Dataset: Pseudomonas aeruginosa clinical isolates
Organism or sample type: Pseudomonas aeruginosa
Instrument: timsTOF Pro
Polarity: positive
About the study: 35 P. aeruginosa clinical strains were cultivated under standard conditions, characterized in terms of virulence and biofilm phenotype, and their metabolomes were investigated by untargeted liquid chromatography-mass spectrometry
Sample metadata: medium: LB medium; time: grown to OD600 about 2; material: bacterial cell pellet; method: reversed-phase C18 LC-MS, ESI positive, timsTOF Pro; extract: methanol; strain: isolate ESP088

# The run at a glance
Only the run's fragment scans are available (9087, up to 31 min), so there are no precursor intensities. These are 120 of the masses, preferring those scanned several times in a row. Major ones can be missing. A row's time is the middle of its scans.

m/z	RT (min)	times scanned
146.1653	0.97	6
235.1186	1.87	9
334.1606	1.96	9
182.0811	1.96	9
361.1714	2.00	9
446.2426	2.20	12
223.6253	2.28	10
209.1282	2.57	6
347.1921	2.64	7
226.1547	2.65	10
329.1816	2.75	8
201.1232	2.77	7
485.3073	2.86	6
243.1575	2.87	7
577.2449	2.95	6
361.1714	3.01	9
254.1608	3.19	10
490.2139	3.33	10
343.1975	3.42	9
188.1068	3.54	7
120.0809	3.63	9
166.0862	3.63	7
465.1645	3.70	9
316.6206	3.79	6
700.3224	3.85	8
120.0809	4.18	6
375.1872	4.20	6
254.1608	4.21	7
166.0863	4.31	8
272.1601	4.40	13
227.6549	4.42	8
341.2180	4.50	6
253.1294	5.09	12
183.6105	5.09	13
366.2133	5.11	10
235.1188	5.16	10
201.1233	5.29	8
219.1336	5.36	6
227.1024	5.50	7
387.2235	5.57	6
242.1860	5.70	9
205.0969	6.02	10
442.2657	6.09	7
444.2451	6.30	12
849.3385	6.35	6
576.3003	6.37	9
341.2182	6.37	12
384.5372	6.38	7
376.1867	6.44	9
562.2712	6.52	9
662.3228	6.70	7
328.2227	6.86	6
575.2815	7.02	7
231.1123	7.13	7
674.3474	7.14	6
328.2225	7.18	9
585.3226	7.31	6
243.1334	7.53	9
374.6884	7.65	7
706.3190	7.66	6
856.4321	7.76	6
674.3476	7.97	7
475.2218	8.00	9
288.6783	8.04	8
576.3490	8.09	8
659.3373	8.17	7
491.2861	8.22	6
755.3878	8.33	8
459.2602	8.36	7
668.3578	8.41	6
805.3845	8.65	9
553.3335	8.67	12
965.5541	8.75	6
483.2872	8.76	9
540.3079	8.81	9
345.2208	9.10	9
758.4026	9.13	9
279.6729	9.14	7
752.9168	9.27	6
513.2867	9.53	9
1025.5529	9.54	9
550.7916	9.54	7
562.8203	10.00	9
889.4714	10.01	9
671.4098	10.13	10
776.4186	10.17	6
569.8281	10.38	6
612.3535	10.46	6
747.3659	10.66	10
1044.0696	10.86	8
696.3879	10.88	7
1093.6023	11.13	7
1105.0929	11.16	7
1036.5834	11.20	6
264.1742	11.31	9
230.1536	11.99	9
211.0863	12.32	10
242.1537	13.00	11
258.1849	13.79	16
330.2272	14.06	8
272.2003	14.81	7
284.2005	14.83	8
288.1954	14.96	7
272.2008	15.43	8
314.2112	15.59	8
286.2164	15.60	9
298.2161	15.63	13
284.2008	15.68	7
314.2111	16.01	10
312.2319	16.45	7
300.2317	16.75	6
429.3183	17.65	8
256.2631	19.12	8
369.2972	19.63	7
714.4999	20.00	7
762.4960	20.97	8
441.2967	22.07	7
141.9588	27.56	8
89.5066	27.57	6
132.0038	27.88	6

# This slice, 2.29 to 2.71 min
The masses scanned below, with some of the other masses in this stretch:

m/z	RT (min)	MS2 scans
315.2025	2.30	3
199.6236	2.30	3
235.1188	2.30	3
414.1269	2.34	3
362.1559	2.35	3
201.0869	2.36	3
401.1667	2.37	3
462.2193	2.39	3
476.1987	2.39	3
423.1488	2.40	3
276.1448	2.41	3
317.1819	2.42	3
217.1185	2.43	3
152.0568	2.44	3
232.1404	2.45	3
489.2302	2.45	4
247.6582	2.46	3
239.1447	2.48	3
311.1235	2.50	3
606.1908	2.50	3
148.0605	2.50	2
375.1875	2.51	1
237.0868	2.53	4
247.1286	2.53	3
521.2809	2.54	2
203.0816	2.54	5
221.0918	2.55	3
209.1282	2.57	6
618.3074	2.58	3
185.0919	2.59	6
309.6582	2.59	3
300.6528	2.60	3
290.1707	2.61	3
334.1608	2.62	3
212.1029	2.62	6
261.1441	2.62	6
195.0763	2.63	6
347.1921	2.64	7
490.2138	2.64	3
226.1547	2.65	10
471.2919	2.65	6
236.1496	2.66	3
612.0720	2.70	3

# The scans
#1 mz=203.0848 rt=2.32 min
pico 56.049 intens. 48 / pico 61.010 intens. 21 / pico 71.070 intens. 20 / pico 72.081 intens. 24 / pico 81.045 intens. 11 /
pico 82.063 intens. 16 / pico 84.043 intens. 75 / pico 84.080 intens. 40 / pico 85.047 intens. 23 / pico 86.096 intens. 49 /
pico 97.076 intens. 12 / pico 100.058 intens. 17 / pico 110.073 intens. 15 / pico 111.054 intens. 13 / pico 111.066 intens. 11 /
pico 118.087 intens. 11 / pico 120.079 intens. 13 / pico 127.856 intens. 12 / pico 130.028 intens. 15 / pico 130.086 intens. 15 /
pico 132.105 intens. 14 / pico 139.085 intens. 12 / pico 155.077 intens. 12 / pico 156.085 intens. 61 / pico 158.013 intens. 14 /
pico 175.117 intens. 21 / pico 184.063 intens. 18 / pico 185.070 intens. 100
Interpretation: Tentative composition C8H15N2O2S+. This scan alone may not settle the call.

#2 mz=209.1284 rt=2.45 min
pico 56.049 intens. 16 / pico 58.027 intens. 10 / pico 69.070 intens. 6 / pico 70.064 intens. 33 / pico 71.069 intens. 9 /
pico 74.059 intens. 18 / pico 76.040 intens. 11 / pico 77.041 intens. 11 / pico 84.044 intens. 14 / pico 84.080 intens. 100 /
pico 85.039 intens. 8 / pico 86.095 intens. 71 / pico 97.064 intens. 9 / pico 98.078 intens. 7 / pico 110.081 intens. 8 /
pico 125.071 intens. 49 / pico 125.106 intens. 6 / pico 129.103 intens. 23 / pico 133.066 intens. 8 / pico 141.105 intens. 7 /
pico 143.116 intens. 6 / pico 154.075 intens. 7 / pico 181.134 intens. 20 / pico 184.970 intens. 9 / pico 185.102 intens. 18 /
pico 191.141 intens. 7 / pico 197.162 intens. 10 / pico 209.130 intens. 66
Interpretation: Ion formula C11H17N2O2+; adduct and structure open. Estimated probability 0.95.
Fragment ions: 209.130 precursor; 181.134 C10H17N2O+ (CO lost); 129.103 C6H13N2O+ (C5H4O lost); 125.071 C6H9N2O+ (C5H8O lost); 97.064 C6H9O+ (C5H8N2O lost); 85.039 C3H5N2O+ (C8H12O lost); 84.080 C5H10N+ (C6H7NO2 lost); 84.044 C4H6NO+ (C7H11NO lost); 76.040 C2H6NO2+ (C9H11N lost); 74.059 C3H8NO+ (C8H9NO lost); 69.070 C5H9+ (C6H8N2O2 lost); 56.049 C3H6N+ (C8H11NO2 lost)

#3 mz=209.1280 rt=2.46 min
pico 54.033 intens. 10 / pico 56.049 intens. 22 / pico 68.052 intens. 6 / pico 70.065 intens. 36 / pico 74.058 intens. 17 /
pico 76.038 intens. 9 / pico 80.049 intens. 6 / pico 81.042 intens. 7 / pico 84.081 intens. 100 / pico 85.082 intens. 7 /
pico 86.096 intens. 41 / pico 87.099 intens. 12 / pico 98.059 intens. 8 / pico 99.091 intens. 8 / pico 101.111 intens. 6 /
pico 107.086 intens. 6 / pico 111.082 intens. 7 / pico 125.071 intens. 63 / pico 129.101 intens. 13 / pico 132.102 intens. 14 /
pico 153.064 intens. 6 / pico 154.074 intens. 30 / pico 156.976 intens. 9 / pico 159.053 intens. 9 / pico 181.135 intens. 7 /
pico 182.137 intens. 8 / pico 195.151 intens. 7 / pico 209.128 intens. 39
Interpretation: Ion formula C11H17N2O2+; adduct and structure open. Estimated probability 0.95. Likely class: Carboxylic acids and derivatives.
Fragment ions: 209.128 precursor; 154.074 C7H10N2O2+•; 132.102 C6H14NO2+ (C5H3N lost); 129.101 C6H13N2O+ (C5H4O lost); 125.071 C6H9N2O+ (C5H8O lost); 107.086 C8H11+ (C3H6N2O2 lost); 99.091 C5H11N2+ (C6H6O2 lost); 98.059 C5H8NO+ (C6H9NO lost); 86.096 C5H12N+ (C6H5NO2 lost); 84.081 C5H10N+ (C6H7NO2 lost); 80.049 C5H6N+ (C6H11NO2 lost); 70.065 C4H8N+ (C7H9NO2 lost); 56.049 C3H6N+ (C8H11NO2 lost); 54.033 C3H4N+ (C8H13NO2 lost)

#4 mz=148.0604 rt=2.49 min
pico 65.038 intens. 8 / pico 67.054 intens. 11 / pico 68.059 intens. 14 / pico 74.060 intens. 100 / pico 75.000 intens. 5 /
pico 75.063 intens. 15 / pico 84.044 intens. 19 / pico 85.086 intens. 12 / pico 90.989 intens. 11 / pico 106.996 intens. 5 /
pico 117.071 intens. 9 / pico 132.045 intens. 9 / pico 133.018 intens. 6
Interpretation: Ion C5H10NO4+, likely [M+H]+ of C5H9NO4; structure open. Estimated probability 0.95.
Chance of each structure for C5H9NO4 [M+H]+: 0.22 glutamic acid, NC(CCC(=O)O)C(=O)O; 0.04 2-[formyl(hydroxy)amino]butanoic acid, CCC(C(=O)O)N(O)C=O; 0.74 none of these
Fragment ions: 84.044 C4H6NO+ (CH2O2 + H2O lost); 74.060 C3H8NO+ (C2H2O3 lost)

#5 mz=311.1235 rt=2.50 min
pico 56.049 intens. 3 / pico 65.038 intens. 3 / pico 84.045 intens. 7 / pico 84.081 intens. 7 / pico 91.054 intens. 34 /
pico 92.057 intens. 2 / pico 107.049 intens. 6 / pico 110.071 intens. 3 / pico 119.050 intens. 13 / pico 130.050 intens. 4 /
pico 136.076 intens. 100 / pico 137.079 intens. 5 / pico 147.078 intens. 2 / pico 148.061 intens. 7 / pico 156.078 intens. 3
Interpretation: Likely tyrosylglutamic acid, NC(Cc1ccc(O)cc1)C(=O)NC(CCC(=O)O)C(=O)O or a close isomer (C14H18N2O6, [M+H]+). Estimated probability 0.75.
Fragment ions: 148.061 C5H10NO4+ (C9H9NO2 lost); 136.076 C8H10NO+ (C6H9NO5 lost); 130.050 C5H8NO3+ (C9H11NO3 lost); 119.050 C8H7O+ (C6H12N2O5 lost); 107.049 C7H7O+; 91.054 C7H7+; 84.081 C5H10N+; 84.045 C4H6NO+

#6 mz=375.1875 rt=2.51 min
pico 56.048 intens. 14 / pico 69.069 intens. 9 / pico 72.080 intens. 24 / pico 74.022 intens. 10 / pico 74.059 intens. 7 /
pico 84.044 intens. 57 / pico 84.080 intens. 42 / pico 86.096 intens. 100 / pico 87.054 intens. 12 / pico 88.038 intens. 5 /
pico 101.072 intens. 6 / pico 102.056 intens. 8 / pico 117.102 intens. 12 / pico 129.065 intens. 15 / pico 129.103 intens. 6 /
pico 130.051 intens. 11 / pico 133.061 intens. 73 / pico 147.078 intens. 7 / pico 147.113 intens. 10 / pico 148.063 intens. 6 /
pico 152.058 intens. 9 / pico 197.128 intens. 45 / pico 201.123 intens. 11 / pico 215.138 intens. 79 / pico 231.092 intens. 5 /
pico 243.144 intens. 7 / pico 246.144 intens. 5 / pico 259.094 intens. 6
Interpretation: Ion C15H27N4O7+, likely [M+H]+ of C15H26N4O7; structure open. Estimated probability 0.93.
Fragment ions: 259.094 C10H15N2O6+ (C5H12N2O lost); 246.144 C10H20N3O4+ (C5H7NO3 lost); 243.144 C10H19N4O3+ (C5H8O4 lost); 201.123 C9H17N2O3+ (C6H10N2O4 lost); 197.128 C10H17N2O2+ (C5H10N2O5 lost); 147.113 C6H15N2O2+; 133.061 C4H9N2O3+; 130.051 C5H8NO3+; 129.103 C6H13N2O+; 129.065 C5H9N2O2+; 117.102 C5H13N2O+; 102.056 C4H8NO2+; 101.072 C4H9N2O+; 86.096 C5H12N+; 84.080 C5H10N+; 84.044 C4H6NO+; 74.059 C3H8NO+; 72.080 C4H10N+

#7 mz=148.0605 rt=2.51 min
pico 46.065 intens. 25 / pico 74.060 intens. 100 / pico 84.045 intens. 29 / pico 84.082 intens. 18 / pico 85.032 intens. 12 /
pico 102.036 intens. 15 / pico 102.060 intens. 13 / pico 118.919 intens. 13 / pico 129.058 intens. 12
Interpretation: Ion C5H10NO4+, likely [M+H]+ of C5H9NO4; structure open. Estimated probability 0.91. Likely class: Carboxylic acids and derivatives. This scan alone may not settle the call.
Chance of each structure for C5H9NO4 [M+H]+: 0.12 2-formamido-3-hydroxybutanoic acid, CC(O)C(NC=O)C(=O)O; 0.03 2-amino-4-formyloxybutanoic acid, NC(CCOC=O)C(=O)O; 0.85 none of these
Fragment ions: 84.045 C4H6NO+ (CH2O2 + H2O lost); 74.060 C3H8NO+ (C2H2O3 lost); 46.065 C2H8N+ (C3H2O4 lost)

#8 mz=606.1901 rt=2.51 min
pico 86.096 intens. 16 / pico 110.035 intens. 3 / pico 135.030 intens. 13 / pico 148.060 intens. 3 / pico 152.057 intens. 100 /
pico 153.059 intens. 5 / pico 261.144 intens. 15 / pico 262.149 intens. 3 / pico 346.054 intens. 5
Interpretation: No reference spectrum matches. No formula scored well. Fragments with one fitting formula: 135.030 C5H3N4O+, 86.096 C5H12N+.

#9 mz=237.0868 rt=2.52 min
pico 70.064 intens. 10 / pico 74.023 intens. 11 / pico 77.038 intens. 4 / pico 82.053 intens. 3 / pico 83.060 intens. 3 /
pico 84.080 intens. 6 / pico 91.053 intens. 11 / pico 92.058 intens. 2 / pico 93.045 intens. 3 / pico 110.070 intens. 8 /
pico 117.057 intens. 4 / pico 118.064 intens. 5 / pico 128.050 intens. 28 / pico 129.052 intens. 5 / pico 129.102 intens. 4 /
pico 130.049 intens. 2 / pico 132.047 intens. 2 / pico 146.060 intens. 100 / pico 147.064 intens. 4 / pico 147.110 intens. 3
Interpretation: Ion C11H13N2O4+, likely [M+H]+ of C11H12N2O4; structure open. Estimated probability 0.97.
Chance of each structure for C11H12N2O4 [M+H]+: 0.29 3-(3-hydroxy-2-oxo-2,3-dihydro-1H-indol-3-yl)-alanine, NC(CC1(O)C(=O)Nc2ccccc21)C(=O)O; 0.09 O=C(O)C1CC2c3ccccc3N(O)C2(O)N1; 0.05 O=C(O)C1CC2(O)c3cccc(O)c3NC2N1; 0.05 2-amino-3-[(3S)-3-hydroperoxyindol-3-yl]propanoic acid, NC(CC1(OO)C=Nc2ccccc21)C(=O)O; 0.05 2-amino-3-(1-hydroxy-2-oxo-3H-indol-3-yl)propanoic acid, NC(CC1C(=O)N(O)c2ccccc21)C(=O)O; 0.47 none of these
Fragment ions: 146.060 C9H8NO+ (C2H5NO3 lost); 128.050 C9H6N+ (C2H7NO4 lost); 84.080 C5H10N+ (C6H3NO4 lost); 77.038 C6H5+ (C5H8N2O4 lost); 74.023 C2H4NO2+ (C9H9NO2 lost); 70.064 C4H8N+ (C7H5NO4 lost)

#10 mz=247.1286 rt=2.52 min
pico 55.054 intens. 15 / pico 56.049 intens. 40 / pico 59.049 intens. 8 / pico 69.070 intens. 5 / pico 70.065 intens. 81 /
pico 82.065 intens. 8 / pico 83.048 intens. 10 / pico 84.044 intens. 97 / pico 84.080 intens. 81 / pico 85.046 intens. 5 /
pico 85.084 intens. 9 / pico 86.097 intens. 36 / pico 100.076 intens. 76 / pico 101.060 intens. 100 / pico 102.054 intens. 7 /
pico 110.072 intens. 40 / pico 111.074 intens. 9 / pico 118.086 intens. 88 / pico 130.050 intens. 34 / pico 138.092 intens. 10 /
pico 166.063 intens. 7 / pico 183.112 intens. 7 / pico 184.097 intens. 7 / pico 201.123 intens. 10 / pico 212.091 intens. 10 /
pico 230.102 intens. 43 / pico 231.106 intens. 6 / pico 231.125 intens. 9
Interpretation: Ion C10H19N2O5+, likely [M+H]+ of C10H18N2O5; structure open. Estimated probability 0.98. Likely class: Carboxylic acids and derivatives.
Chance of each structure for C10H18N2O5 [M+H]+: 0.16 2-(5-aminopentanoylamino)pentanedioic acid, NCCCCC(=O)NC(CCC(=O)O)C(=O)O; 0.08 gamma-glutamylvaline, CC(C)C(NC(=O)CCC(N)C(=O)O)C(=O)O; 0.76 none of these
Fragment ions: 230.102 C10H16NO5+ (NH3 lost); 212.091 C10H14NO4+ (H2O + NH3 lost); 201.123 C9H17N2O3+ (CH2O2 lost); 184.097 C9H14NO3+ (CH5NO2 lost); 138.092 C8H12NO+ (C2H7NO4 lost); 130.050 C5H8NO3+ (C5H11NO2 lost); 118.086 C5H12NO2+ (C5H7NO3 lost); 102.054 C4H8NO2+ (C6H11NO3 lost); 101.060 C5H9O2+ (C5H10N2O3 lost); 100.076 C5H10NO+ (C5H9NO4 lost); 86.097 C5H12N+ (C5H7NO5 lost); 84.080 C5H10N+ (C5H9NO5 lost); 84.044 C4H6NO+ (C6H13NO4 lost); 83.048 C5H7O+ (C5H12N2O4 lost); 82.065 C5H8N+ (C5H11NO5 lost); 70.065 C4H8N+ (C6H11NO5 lost); 69.070 C5H9+ (C5H10N2O5 lost); 59.049 C3H7O+ (C7H12N2O4 lost); 56.049 C3H6N+ (C7H13NO5 lost); 55.054 C4H7+ (C6H12N2O5 lost)

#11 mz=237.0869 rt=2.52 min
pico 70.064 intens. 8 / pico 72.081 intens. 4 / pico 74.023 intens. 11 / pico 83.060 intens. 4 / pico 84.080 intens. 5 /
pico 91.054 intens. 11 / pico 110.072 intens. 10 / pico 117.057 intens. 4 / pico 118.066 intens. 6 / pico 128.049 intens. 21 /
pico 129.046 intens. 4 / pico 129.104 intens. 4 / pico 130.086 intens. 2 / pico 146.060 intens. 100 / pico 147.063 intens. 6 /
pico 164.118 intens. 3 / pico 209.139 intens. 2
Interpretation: Ion C11H13N2O4+, likely [M+H]+ of C11H12N2O4; structure open. Estimated probability 0.97.
Chance of each structure for C11H12N2O4 [M+H]+: 0.29 3-(3-hydroxy-2-oxo-2,3-dihydro-1H-indol-3-yl)-alanine, NC(CC1(O)C(=O)Nc2ccccc21)C(=O)O; 0.09 O=C(O)C1CC2c3ccccc3N(O)C2(O)N1; 0.05 O=C(O)C1CC2(O)c3cccc(O)c3NC2N1; 0.05 2-amino-3-[(3S)-3-hydroperoxyindol-3-yl]propanoic acid, NC(CC1(OO)C=Nc2ccccc21)C(=O)O; 0.05 2-amino-3-(1-hydroxy-2-oxo-3H-indol-3-yl)propanoic acid, NC(CC1C(=O)N(O)c2ccccc21)C(=O)O; 0.47 none of these
Fragment ions: 146.060 C9H8NO+ (C2H5NO3 lost); 128.049 C9H6N+ (C2H7NO4 lost); 118.066 C8H8N+ (C3H5NO4 lost); 91.054 C7H7+ (C4H6N2O4 lost); 84.080 C5H10N+ (C6H3NO4 lost); 83.060 C4H7N2+ (C7H6O4 lost); 74.023 C2H4NO2+ (C9H9NO2 lost)

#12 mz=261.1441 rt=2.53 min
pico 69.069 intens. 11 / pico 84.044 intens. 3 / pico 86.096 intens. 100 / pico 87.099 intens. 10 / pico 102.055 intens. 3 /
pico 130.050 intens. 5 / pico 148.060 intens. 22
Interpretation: [M+H]+ of Leu-Glu (C11H20N2O5); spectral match. CC(C)CC(N)C(=O)NC(CCC(=O)O)C(=O)O Ambiguous: Isoleucylglutamate (CCC(C)C(N)C(=O)NC(CCC(=O)O)C(=O)O) fits too.
Fragment ions: 148.060 C5H10NO4+ (C6H11NO lost); 130.050 C5H8NO3+ (C6H13NO2 lost); 102.055 C4H8NO2+ (C7H13NO3 lost); 86.096 C5H12N+ (C6H9NO5 lost); 84.044 C4H6NO+ (C7H15NO4 lost); 69.069 C5H9+ (C6H12N2O5 lost)

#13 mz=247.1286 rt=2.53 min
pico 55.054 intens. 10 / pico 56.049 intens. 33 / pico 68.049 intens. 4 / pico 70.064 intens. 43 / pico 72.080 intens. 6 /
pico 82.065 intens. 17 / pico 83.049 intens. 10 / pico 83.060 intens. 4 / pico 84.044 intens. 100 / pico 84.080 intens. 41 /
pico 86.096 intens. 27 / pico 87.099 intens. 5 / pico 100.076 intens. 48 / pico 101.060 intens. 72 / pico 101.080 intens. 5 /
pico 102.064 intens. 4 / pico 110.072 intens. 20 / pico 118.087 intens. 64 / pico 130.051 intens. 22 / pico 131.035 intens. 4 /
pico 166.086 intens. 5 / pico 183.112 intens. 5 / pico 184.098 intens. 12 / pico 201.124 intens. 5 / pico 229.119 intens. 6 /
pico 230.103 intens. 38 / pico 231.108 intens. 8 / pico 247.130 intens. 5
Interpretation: Ion C10H19N2O5+, likely [M+H]+ of C10H18N2O5; structure open. Estimated probability 0.98. Likely class: Carboxylic acids and derivatives.
Chance of each structure for C10H18N2O5 [M+H]+: 0.16 2-(5-aminopentanoylamino)pentanedioic acid, NCCCCC(=O)NC(CCC(=O)O)C(=O)O; 0.08 gamma-glutamylvaline, CC(C)C(NC(=O)CCC(N)C(=O)O)C(=O)O; 0.76 none of these
Fragment ions: 247.130 precursor; 230.103 C10H16NO5+ (NH3 lost); 229.119 C10H17N2O4+ (H2O lost); 201.124 C9H17N2O3+ (CH2O2 lost); 166.086 C9H12NO2+; 130.051 C5H8NO3+ (C5H11NO2 lost); 118.087 C5H12NO2+ (C5H7NO3 lost); 101.060 C5H9O2+ (C5H10N2O3 lost); 100.076 C5H10NO+ (C5H9NO4 lost); 86.096 C5H12N+ (C5H7NO5 lost); 84.080 C5H10N+ (C5H9NO5 lost); 84.044 C4H6NO+ (C6H13NO4 lost); 83.060 C4H7N2+ (C6H12O5 lost); 83.049 C5H7O+ (C5H12N2O4 lost); 82.065 C5H8N+ (C5H11NO5 lost); 72.080 C4H10N+ (C6H9NO5 lost); 70.064 C4H8N+ (C6H11NO5 lost); 68.049 C4H6N+ (C6H13NO5 lost); 56.049 C3H6N+ (C7H13NO5 lost); 55.054 C4H7+ (C6H12N2O5 lost)

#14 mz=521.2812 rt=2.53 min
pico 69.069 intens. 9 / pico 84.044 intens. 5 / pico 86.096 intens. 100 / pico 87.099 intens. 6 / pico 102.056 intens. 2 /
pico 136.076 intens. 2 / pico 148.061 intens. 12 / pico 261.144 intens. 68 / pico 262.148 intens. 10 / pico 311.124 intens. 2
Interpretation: Appears at about the same time as scan 12, and together they fit one molecule, C11H20N2O5, as [M+H]+ there and [2M+H]+ here. That would make the ion C22H41N4O10+.
Fragment ions: 261.144 C11H21N2O5+; 148.061 C5H10NO4+; 86.096 C5H12N+; 84.044 C4H6NO+; 69.069 C5H9+

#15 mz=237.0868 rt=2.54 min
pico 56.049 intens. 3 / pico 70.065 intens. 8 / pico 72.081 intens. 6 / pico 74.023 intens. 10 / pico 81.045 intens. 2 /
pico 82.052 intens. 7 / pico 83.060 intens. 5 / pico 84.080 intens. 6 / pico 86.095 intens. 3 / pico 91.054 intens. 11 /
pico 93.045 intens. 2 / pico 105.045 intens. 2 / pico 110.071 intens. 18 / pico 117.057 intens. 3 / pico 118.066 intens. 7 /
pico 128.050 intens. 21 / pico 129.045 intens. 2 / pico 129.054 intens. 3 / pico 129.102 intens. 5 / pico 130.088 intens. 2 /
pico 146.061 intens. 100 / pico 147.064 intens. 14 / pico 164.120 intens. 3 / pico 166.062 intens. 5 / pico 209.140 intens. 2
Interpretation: Ion C11H13N2O4+, likely [M+H]+ of C11H12N2O4; structure open. Estimated probability 0.97.
Chance of each structure for C11H12N2O4 [M+H]+: 0.29 3-(3-hydroxy-2-oxo-2,3-dihydro-1H-indol-3-yl)-alanine, NC(CC1(O)C(=O)Nc2ccccc21)C(=O)O; 0.09 O=C(O)C1CC2c3ccccc3N(O)C2(O)N1; 0.05 O=C(O)C1CC2(O)c3cccc(O)c3NC2N1; 0.05 2-amino-3-[(3S)-3-hydroperoxyindol-3-yl]propanoic acid, NC(CC1(OO)C=Nc2ccccc21)C(=O)O; 0.05 2-amino-3-(1-hydroxy-2-oxo-3H-indol-3-yl)propanoic acid, NC(CC1C(=O)N(O)c2ccccc21)C(=O)O; 0.47 none of these
Fragment ions: 146.061 C9H8NO+ (C2H5NO3 lost); 128.050 C9H6N+ (C2H7NO4 lost); 118.066 C8H8N+ (C3H5NO4 lost); 91.054 C7H7+ (C4H6N2O4 lost); 84.080 C5H10N+ (C6H3NO4 lost); 83.060 C4H7N2+ (C7H6O4 lost); 74.023 C2H4NO2+ (C9H9NO2 lost); 70.065 C4H8N+ (C7H5NO4 lost)

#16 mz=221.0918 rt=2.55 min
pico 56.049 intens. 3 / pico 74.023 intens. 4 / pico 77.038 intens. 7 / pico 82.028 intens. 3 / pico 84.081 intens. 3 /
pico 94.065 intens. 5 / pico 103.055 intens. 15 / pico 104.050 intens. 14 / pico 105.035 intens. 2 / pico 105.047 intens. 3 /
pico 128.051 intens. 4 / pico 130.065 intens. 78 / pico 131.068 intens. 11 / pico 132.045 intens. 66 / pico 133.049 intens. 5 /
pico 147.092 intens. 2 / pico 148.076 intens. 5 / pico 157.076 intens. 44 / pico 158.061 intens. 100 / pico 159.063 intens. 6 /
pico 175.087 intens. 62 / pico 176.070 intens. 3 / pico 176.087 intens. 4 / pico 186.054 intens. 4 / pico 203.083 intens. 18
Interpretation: Ion C11H13N2O3+, likely [M+H]+ of C11H12N2O3; structure open. Estimated probability 0.99. Likely class: Indoles and derivatives.
Chance of each structure for C11H12N2O3 [M+H]+: 0.26 Oxindolylalanine, NC(CC1C(=O)Nc2ccccc21)C(=O)O; 0.05 2-amino-3-(3-hydroxyindol-3-yl)propanoic acid, NC(CC1(O)C=Nc2ccccc21)C(=O)O; 0.04 2-(3-amino-2-oxo-3,4-dihydro-1H-quinolin-4-yl)acetic acid, NC1C(=O)Nc2ccccc2C1CC(=O)O; 0.03 NC1CC2(O)C(O)c3ccccc3N2C1=O (in silico); 0.62 none of these
Fragment ions: 175.087 C10H11N2O+ (CH2O2 lost); 158.061 C10H8NO+ (CH5NO2 lost); 157.076 C10H9N2+ (CH2O2 + H2O lost); 148.076 C9H10NO+ (C2H3NO2 lost); 132.045 C8H6NO+ (C3H7NO2 lost); 130.065 C9H8N+ (C2H5NO3 lost); 104.050 C7H6N+ (C4H7NO3 lost); 103.055 C8H7+ (C3H6N2O3 lost); 94.065 C6H8N+ (C5H5NO3 lost); 77.038 C6H5+ (C5H8N2O3 lost); 74.023 C2H4NO2+ (C9H9NO lost)

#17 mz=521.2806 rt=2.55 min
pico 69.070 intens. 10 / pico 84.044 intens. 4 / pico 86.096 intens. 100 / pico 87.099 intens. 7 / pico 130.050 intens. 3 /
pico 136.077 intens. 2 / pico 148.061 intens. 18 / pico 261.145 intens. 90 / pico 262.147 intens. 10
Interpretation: Elutes with scan 12, and the two masses fit one molecule, C11H20N2O5, as [M+H]+ there and [2M+H]+ here. The ion is then C22H41N4O10+.
Fragment ions: 261.145 C11H21N2O5+; 148.061 C5H10NO4+; 86.096 C5H12N+; 69.070 C5H9+

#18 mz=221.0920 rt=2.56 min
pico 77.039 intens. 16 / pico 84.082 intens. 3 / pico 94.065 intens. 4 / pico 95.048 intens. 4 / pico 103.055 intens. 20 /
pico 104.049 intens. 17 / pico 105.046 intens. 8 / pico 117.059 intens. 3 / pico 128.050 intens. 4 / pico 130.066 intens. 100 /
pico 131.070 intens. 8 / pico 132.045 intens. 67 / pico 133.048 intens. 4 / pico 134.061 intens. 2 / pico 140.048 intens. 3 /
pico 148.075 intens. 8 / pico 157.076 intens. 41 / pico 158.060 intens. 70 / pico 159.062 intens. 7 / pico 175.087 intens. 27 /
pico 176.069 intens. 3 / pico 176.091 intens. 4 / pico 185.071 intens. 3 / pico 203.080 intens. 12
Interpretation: Ion C11H13N2O3+, likely [M+H]+ of C11H12N2O3; structure open. Estimated probability 0.99. Likely class: Indoles and derivatives.
Chance of each structure for C11H12N2O3 [M+H]+: 0.26 Oxindolylalanine, NC(CC1C(=O)Nc2ccccc21)C(=O)O; 0.05 2-amino-3-(3-hydroxyindol-3-yl)propanoic acid, NC(CC1(O)C=Nc2ccccc21)C(=O)O; 0.04 2-(3-amino-2-oxo-3,4-dihydro-1H-quinolin-4-yl)acetic acid, NC1C(=O)Nc2ccccc2C1CC(=O)O; 0.03 NC1CC2(O)C(O)c3ccccc3N2C1=O (in silico); 0.62 none of these
Fragment ions: 175.087 C10H11N2O+ (CH2O2 lost); 158.060 C10H8NO+ (CH5NO2 lost); 157.076 C10H9N2+ (CH2O2 + H2O lost); 148.075 C9H10NO+ (C2H3NO2 lost); 132.045 C8H6NO+ (C3H7NO2 lost); 130.066 C9H8N+ (C2H5NO3 lost); 128.050 C9H6N+ (C2H7NO3 lost); 104.049 C7H6N+ (C4H7NO3 lost); 103.055 C8H7+ (C3H6N2O3 lost); 94.065 C6H8N+ (C5H5NO3 lost); 77.039 C6H5+ (C5H8N2O3 lost)

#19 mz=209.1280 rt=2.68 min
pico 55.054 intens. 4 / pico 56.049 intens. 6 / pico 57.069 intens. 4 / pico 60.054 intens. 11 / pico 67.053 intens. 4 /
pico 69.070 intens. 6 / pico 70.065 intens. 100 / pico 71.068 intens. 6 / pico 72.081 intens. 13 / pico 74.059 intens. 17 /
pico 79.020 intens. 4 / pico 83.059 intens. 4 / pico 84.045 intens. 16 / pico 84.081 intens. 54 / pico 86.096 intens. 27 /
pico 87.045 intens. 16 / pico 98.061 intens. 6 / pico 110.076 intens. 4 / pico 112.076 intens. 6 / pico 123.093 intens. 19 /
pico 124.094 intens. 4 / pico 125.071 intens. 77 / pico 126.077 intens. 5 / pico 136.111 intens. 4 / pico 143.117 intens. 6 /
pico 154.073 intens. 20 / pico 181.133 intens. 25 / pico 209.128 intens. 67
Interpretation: Ion formula C11H17N2O2+; adduct and structure open. Estimated probability 0.99.
Fragment ions: 209.128 precursor; 154.073 C7H10N2O2+•; 143.117 C7H15N2O+ (C4H2O lost); 125.071 C6H9N2O+ (C5H8O lost); 123.093 C7H11N2+ (C4H6O2 lost); 112.076 C6H10NO+ (C5H7NO lost); 98.061 C5H8NO+ (C6H9NO lost); 87.045 C4H7O2+ (C7H10N2 lost); 86.096 C5H12N+ (C6H5NO2 lost); 84.081 C5H10N+ (C6H7NO2 lost); 84.045 C4H6NO+ (C7H11NO lost); 74.059 C3H8NO+ (C8H9NO lost); 72.081 C4H10N+ (C7H7NO2 lost); 70.065 C4H8N+ (C7H9NO2 lost); 69.070 C5H9+ (C6H8N2O2 lost); 56.049 C3H6N+ (C8H11NO2 lost)

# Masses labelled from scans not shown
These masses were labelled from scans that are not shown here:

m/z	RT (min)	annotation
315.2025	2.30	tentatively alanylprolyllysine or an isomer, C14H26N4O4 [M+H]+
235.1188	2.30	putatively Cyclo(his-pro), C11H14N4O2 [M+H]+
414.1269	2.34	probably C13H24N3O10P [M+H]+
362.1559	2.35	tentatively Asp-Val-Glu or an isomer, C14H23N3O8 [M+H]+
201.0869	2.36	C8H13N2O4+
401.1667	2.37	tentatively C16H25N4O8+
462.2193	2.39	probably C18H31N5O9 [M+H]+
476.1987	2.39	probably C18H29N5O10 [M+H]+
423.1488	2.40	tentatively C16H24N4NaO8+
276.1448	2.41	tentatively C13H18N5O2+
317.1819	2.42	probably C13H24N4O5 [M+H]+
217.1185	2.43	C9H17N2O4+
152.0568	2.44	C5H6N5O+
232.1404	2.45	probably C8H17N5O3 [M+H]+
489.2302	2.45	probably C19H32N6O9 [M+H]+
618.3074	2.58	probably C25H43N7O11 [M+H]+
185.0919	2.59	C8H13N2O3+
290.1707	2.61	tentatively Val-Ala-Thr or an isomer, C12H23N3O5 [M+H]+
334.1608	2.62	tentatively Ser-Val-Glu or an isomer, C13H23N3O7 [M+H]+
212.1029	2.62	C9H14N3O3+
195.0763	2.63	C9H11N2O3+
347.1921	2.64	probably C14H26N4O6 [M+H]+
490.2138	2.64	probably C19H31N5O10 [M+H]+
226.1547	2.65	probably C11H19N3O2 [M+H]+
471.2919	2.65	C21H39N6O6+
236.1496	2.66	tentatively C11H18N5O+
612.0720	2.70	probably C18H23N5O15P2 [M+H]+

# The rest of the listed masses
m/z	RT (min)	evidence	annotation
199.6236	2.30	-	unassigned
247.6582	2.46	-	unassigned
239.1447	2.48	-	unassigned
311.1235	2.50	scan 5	likely tyrosylglutamic acid or an isomer, C14H18N2O6 [M+H]+
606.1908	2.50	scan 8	unassigned
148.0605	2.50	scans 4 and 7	probably C5H9NO4 [M+H]+
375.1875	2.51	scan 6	probably C15H26N4O7 [M+H]+
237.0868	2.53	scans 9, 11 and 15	probably C11H12N2O4 [M+H]+
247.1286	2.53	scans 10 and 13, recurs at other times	probably C10H18N2O5 [M+H]+ (perhaps background, or a peak's tail)
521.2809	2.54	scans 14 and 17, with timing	probably [2M+H]+ of the molecule that gives 261.1441 (putatively Leu-Glu or an isomer)
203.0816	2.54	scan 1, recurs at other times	tentatively C8H15N2O2S+ (perhaps background, or a peak's tail)
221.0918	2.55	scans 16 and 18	probably C11H12N2O3 [M+H]+
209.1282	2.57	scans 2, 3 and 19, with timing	probably [M+H-NH3]+ of the molecule that gives 226.1547 (C11H19N3O2)
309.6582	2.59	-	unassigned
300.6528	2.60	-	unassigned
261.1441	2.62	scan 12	putatively Leu-Glu or an isomer, C11H20N2O5 [M+H]+

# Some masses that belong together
- At 2.62 min, 2 masses probably come from one molecule, putatively Leu-Glu or an isomer (C11H20N2O5): 261.1441 [M+H]+ and 521.2809 [2M+H]+.
- At 2.65 min, 2 masses probably come from one molecule, C11H19N3O2: 226.1547 [M+H]+ and 209.1282 [M+H-NH3]+.